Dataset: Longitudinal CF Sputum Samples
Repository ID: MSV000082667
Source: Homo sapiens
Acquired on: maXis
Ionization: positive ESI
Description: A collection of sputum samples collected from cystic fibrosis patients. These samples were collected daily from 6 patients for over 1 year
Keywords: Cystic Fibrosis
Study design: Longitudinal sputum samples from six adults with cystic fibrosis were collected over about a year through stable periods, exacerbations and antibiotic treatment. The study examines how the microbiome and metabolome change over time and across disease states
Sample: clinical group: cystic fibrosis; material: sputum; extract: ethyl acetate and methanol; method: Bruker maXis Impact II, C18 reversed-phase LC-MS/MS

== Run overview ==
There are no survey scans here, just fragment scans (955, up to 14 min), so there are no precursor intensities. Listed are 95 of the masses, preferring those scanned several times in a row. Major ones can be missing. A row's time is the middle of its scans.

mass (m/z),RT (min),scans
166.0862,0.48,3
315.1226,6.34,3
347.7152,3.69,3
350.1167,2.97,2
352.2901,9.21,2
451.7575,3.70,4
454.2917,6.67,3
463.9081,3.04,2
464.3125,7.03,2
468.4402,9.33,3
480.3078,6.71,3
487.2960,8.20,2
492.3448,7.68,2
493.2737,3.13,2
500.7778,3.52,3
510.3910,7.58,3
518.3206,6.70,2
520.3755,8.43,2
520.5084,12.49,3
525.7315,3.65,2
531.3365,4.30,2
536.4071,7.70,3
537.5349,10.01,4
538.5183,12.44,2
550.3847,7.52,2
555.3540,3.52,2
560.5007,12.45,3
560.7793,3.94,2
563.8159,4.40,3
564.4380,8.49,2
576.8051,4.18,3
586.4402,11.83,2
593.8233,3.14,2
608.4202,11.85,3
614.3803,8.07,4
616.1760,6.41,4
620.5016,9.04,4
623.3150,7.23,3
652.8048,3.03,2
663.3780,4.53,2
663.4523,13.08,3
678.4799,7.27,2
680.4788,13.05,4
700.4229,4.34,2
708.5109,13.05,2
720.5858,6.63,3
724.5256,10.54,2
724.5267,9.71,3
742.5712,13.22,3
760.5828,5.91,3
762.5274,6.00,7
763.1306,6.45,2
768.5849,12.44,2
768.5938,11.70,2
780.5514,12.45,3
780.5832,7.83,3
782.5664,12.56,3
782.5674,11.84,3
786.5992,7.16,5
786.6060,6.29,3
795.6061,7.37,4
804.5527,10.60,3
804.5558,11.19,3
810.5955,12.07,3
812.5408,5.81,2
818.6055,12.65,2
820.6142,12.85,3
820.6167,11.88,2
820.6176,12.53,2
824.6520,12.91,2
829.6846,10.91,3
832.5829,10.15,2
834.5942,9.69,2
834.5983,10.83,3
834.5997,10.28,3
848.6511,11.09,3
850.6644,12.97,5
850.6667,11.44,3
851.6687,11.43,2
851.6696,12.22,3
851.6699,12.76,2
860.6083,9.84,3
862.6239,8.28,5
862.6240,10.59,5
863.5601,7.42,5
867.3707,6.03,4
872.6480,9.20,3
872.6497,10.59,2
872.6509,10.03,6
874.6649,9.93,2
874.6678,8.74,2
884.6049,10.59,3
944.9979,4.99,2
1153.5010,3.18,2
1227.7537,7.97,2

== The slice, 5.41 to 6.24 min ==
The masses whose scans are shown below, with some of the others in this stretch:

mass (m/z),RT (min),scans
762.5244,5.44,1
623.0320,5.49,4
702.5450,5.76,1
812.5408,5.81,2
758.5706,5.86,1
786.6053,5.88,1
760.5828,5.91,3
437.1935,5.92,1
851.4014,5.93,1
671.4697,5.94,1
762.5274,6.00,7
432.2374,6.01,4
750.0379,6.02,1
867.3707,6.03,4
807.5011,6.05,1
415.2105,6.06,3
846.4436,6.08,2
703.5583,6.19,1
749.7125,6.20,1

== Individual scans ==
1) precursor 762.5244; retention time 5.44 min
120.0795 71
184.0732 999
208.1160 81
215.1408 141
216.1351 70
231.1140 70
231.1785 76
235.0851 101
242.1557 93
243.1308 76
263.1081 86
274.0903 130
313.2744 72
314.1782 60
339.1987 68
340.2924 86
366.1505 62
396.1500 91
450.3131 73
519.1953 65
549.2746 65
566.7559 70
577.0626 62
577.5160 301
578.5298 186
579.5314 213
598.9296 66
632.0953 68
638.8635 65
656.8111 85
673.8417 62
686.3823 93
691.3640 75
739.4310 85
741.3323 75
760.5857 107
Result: Lipid: PS 34:1 (C40H76NO10P, [M+H]+).
Peak assignments: 579.5314: C37H71O4+; 577.5160: C37H69O4+; 366.1505: C11H29NO10P+; 313.2744: C19H37O3+; 231.1140: C11H20O3P+

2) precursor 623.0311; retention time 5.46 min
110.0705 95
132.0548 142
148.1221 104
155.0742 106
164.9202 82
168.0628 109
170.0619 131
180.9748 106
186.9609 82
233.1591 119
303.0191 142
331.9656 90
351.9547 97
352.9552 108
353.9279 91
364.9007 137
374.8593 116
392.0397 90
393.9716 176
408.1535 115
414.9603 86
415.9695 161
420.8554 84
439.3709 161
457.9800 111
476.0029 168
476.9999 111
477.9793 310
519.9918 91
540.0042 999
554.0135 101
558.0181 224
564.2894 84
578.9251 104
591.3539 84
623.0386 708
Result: Low-mass fragments fit 132.0548 C7H6N3+, 110.0705 C5H8N3+.

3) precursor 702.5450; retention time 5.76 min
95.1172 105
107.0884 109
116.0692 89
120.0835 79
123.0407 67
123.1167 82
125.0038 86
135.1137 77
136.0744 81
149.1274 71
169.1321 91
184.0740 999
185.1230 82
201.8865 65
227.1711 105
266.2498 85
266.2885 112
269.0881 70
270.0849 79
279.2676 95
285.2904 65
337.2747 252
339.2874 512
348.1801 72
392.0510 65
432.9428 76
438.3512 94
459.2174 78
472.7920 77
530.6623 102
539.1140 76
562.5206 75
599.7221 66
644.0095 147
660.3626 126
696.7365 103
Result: Ion formula probably C39H77NO7P+. Estimated probability 0.80. Likely class: Glycerophospholipids. A better scan would help confirm this.
Peak assignments: 562.5206: C36H68NO3+; 339.2874: C21H39O3+; 337.2747: C21H37O3+; 279.2676: C19H35O+; 123.1167: C9H15+

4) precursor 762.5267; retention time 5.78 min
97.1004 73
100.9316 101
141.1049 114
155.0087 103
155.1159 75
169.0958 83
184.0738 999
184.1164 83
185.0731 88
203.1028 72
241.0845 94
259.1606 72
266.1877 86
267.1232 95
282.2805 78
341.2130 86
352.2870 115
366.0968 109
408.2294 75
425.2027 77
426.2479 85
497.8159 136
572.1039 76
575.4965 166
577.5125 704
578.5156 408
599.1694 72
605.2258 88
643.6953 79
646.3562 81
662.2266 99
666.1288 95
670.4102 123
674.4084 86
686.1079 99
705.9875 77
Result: Likely formula C40H76NO10P ([M+H]+, ion C40H77NO10P+). Estimated probability 0.81. Likely class: Glycerophospholipids.
Peak assignments: 578.5156: C36H68NO4+; 426.2479: C22H36NO7+; 267.1232: C14H19O5+; 266.1877: C12H29NO3P+; 97.1004: C7H13+

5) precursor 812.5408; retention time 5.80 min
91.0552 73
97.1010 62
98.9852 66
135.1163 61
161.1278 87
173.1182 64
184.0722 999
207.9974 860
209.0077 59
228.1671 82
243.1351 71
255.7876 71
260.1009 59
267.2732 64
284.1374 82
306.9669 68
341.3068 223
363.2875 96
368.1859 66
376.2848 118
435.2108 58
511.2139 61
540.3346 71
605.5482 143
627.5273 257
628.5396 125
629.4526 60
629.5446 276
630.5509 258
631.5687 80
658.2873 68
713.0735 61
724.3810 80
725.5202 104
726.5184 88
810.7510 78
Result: Tentatively the lipid PS 38:4 (C44H78NO10P, [M+H]+). Estimated probability 0.66.
Peak assignments: 631.5687: C41H75O4+; 628.5396: C37H75NO4P+; 605.5482: C39H73O4+; 376.2848: C23H38NO3+; 368.1859: C22H26NO4+; 363.2875: C23H39O3+; 341.3068: C24H39N+•; 243.1351: C9H24O5P+; 209.0077: C9H5O6+; 135.1163: C10H15+; 97.1010: C7H13+

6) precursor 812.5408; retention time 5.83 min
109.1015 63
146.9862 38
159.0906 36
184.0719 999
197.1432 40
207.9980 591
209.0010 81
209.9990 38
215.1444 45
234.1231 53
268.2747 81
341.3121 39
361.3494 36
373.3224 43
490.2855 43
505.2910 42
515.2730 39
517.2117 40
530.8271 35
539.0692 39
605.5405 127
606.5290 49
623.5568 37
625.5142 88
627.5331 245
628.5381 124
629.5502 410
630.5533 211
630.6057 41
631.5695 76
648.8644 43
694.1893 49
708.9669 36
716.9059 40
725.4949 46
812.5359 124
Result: Tentatively the lipid PS 38:4 (C44H78NO10P, [M+H]+). Estimated probability 0.62.
Peak assignments: 812.5359: C44H79NO10P+ precursor; 630.5533: C41H74O4+•; 629.5502: C41H73O4+; 628.5381: C37H75NO4P+; 627.5331: C41H71O4+; 606.5290: C34H72NO7+; 505.2910: C25H46O8P+; 109.1015: C8H13+

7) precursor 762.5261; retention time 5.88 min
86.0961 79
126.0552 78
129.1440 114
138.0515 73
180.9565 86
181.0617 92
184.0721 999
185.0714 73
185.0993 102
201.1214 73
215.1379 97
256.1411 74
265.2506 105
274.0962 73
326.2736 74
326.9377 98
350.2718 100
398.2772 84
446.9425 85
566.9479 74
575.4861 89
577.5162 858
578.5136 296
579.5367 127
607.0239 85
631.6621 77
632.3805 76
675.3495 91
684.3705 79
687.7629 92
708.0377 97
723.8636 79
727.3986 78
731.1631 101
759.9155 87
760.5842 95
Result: Lipid: PS 34:1 (C40H76NO10P, [M+H]+).
Peak assignments: 579.5367: C37H71O4+; 578.5136: C36H68NO4+; 577.5162: C37H69O4+; 575.4861: C33H67O7+; 265.2506: C18H33O+; 181.0617: C6H14O4P+; 126.0552: C6H8NO2+

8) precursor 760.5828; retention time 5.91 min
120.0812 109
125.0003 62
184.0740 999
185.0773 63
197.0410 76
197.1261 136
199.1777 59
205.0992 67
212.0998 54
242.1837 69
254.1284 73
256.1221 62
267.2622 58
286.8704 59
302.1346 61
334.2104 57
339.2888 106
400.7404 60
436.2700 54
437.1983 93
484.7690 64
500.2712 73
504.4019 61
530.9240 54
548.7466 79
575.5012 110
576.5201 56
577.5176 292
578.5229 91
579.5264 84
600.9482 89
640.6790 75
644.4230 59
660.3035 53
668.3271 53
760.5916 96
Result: phosphatidylcholine; PC 34:1; C42H82NO8P; [M+H]+.
Peak assignments: 760.5916: C42H83NO8P+ precursor; 577.5176: C37H69O4+; 575.5012: C37H67O4+; 339.2888: C21H39O3+; 302.1346: C10H25NO7P+; 205.0992: C9H18O3P+; 125.0003: C2H6O4P+; 120.0812: C8H10N+

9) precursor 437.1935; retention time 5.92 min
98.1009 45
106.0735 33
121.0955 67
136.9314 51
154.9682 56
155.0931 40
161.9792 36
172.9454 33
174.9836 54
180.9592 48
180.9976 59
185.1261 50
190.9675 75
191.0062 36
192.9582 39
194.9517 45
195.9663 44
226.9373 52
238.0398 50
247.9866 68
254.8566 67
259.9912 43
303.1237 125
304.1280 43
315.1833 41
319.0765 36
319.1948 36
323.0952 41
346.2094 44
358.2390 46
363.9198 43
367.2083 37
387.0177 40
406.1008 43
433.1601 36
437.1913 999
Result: Ion formula probably C24H30NaO6+. A better scan would help confirm this.

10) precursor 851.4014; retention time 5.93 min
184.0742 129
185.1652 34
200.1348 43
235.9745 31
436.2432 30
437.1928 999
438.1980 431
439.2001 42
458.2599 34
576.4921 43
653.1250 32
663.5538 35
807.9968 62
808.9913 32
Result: Ion formula probably C48H60NaO12+. Estimated probability 0.79.

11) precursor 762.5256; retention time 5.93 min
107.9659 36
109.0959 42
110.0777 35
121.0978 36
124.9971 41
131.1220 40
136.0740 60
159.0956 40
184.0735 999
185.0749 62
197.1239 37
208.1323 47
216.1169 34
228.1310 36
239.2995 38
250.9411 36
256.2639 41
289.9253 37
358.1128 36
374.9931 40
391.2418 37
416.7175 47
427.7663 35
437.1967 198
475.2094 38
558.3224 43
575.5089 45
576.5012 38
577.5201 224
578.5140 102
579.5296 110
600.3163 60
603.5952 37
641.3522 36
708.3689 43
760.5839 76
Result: Probably PS 34:1, C40H76NO10P, as [M+H]+. Estimated probability 0.75.
Peak assignments: 578.5140: C36H68NO4+; 577.5201: C37H69O4+; 256.2639: C16H34NO+; 208.1323: C12H18NO2+

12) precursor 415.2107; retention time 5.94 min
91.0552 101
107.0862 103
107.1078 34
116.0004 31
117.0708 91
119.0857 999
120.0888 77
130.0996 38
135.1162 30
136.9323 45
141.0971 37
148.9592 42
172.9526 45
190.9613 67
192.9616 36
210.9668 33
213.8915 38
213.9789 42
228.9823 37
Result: Likely formula C24H30O6 ([M+H]+, ion C24H31O6+). Estimated probability 0.71.
Peak assignments: 119.0857: C9H11+; 107.0862: C8H11+

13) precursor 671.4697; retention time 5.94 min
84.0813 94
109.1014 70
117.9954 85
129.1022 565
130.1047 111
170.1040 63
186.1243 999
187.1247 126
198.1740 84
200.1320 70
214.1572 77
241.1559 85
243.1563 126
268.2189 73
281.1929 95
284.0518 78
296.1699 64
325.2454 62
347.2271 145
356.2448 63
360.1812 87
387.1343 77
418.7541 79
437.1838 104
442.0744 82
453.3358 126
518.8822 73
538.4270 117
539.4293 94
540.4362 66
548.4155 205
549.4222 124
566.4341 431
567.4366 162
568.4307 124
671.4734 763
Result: Likely formula C33H62N6O8 ([M+H]+, ion C33H63N6O8+). Estimated probability 0.74.
Peak assignments: 671.4734: C33H63N6O8+ precursor; 568.4307: C31H58N3O6+; 566.4341: C28H60N3O8+; 540.4362: C30H58N3O5+; 356.2448: C20H30N5O+; 347.2271: C15H31N4O5+; 325.2454: C13H33N4O5+; 284.0518: C10H10N3O7+; 281.1929: C9H25N6O4+; 243.1563: C9H19N6O2+; 170.1040: C6H12N5O+; 129.1022: C6H13N2O+; 109.1014: C8H13+; 84.0813: C5H10N+

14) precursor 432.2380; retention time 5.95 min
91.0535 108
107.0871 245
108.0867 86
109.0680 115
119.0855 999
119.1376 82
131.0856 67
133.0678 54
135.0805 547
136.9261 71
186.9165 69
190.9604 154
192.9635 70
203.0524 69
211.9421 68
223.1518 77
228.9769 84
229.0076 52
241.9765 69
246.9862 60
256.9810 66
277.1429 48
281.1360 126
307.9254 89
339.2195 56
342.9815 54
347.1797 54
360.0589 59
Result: Appears at about the same time as scan 12, and together they fit one molecule, C24H30O6, as [M+H]+ there and [M+NH4]+ here. So this ion is probably C24H34NO6+.
Peak assignments: 277.1429: C16H21O4+; 135.0805: C9H11O+; 131.0856: C10H11+; 119.0855: C9H11+; 91.0535: C7H7+

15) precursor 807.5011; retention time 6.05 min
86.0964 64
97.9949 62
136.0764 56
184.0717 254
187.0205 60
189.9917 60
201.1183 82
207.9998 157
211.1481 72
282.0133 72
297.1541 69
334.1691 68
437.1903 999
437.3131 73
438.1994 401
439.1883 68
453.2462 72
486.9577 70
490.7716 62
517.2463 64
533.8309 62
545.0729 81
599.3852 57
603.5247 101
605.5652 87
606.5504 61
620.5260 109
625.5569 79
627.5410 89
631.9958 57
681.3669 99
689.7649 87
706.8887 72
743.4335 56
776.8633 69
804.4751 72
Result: Ion formula probably C46H72NaO10+.

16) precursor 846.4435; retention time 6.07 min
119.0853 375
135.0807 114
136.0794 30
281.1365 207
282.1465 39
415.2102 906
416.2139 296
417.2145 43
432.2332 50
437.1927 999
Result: Appears at about the same time as scan 12, and together they fit one molecule, C24H30O6, as [M+H]+ there and [2M+NH4]+ here. That would make the ion C48H64NO12+.
Peak assignments: 437.1927: C26H29O6+; 432.2332: C31H30NO+; 415.2102: C24H31O6+; 281.1365: C15H21O5+; 135.0807: C9H11O+; 119.0853: C9H11+

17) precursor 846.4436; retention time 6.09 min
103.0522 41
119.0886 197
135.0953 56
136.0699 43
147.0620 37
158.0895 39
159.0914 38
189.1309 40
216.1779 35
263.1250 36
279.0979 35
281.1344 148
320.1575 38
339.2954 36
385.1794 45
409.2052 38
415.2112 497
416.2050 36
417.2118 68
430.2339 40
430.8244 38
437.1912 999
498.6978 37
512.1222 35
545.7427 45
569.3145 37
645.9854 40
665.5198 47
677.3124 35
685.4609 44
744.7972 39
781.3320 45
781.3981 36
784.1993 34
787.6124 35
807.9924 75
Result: Comes out with scan 12, and together they fit one molecule, C24H30O6, as [M+H]+ there and [2M+NH4]+ here. That would make the ion C48H64NO12+.
Peak assignments: 437.1912: C33H25O+; 417.2118: C20H33O9+; 415.2112: C24H31O6+; 385.1794: C26H25O3+

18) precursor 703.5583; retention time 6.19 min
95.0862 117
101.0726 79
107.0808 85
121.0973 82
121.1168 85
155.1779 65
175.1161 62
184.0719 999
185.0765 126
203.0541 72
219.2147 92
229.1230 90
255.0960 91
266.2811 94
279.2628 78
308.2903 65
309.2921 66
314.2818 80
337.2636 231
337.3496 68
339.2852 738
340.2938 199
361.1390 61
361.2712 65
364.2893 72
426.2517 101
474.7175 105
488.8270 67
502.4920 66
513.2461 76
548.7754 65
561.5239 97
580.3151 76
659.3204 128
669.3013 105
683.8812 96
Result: Low-mass fragments fit 107.0808 C3H11N2O2+, 95.0862 C7H11+.

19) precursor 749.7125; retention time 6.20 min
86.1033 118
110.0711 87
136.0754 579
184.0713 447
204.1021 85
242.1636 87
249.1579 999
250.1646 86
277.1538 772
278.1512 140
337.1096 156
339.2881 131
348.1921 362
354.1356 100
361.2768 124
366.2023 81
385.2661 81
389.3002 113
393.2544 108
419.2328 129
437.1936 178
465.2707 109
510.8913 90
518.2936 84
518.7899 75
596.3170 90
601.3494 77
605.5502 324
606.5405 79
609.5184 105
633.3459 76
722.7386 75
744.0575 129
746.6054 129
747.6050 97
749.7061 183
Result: Formula candidates: C47H93N2O4+, score 0.61. Under C47H93N2O4+: assigned ions: 605.5502 C39H73O4+, 339.2881 C21H39O3+, 249.1579 C14H21N2O2+, 204.1021 C12H14NO2+, 136.0754 C8H10NO+.

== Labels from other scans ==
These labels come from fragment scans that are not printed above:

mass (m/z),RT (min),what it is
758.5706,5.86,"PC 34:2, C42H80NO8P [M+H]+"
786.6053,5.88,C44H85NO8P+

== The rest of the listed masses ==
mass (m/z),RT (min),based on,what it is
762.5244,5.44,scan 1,"PS 34:1, C40H76NO10P [M+H]+"
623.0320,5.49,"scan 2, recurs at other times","not assigned (perhaps background, or a peak's tail)"
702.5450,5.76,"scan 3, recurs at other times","tentatively C39H77NO7P+ (perhaps background, or a peak's tail)"
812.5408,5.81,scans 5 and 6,"tentatively PS 38:4, C44H78NO10P [M+H]+"
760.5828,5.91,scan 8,"PC 34:1, C42H82NO8P [M+H]+"
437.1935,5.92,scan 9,tentatively C24H30NaO6+
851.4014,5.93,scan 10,tentatively C48H60NaO12+
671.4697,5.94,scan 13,probably C33H62N6O8 [M+H]+
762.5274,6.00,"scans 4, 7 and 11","PS 34:1, C40H76NO10P [M+H]+"
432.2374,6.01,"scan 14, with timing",probably [M+NH4]+ of the molecule that gives 415.2105 (C24H30O6)
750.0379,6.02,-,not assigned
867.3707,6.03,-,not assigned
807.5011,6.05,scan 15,tentatively C46H72NaO10+
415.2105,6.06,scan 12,probably C24H30O6 [M+H]+
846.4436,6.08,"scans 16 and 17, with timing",probably [2M+NH4]+ of the molecule that gives 415.2105 (C24H30O6)
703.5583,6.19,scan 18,not assigned
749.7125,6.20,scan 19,not assigned

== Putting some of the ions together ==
- At 6.06 min, 3 masses probably come from one molecule, C24H30O6: 415.2105 [M+H]+, 432.2374 [M+NH4]+ and 846.4436 [2M+NH4]+.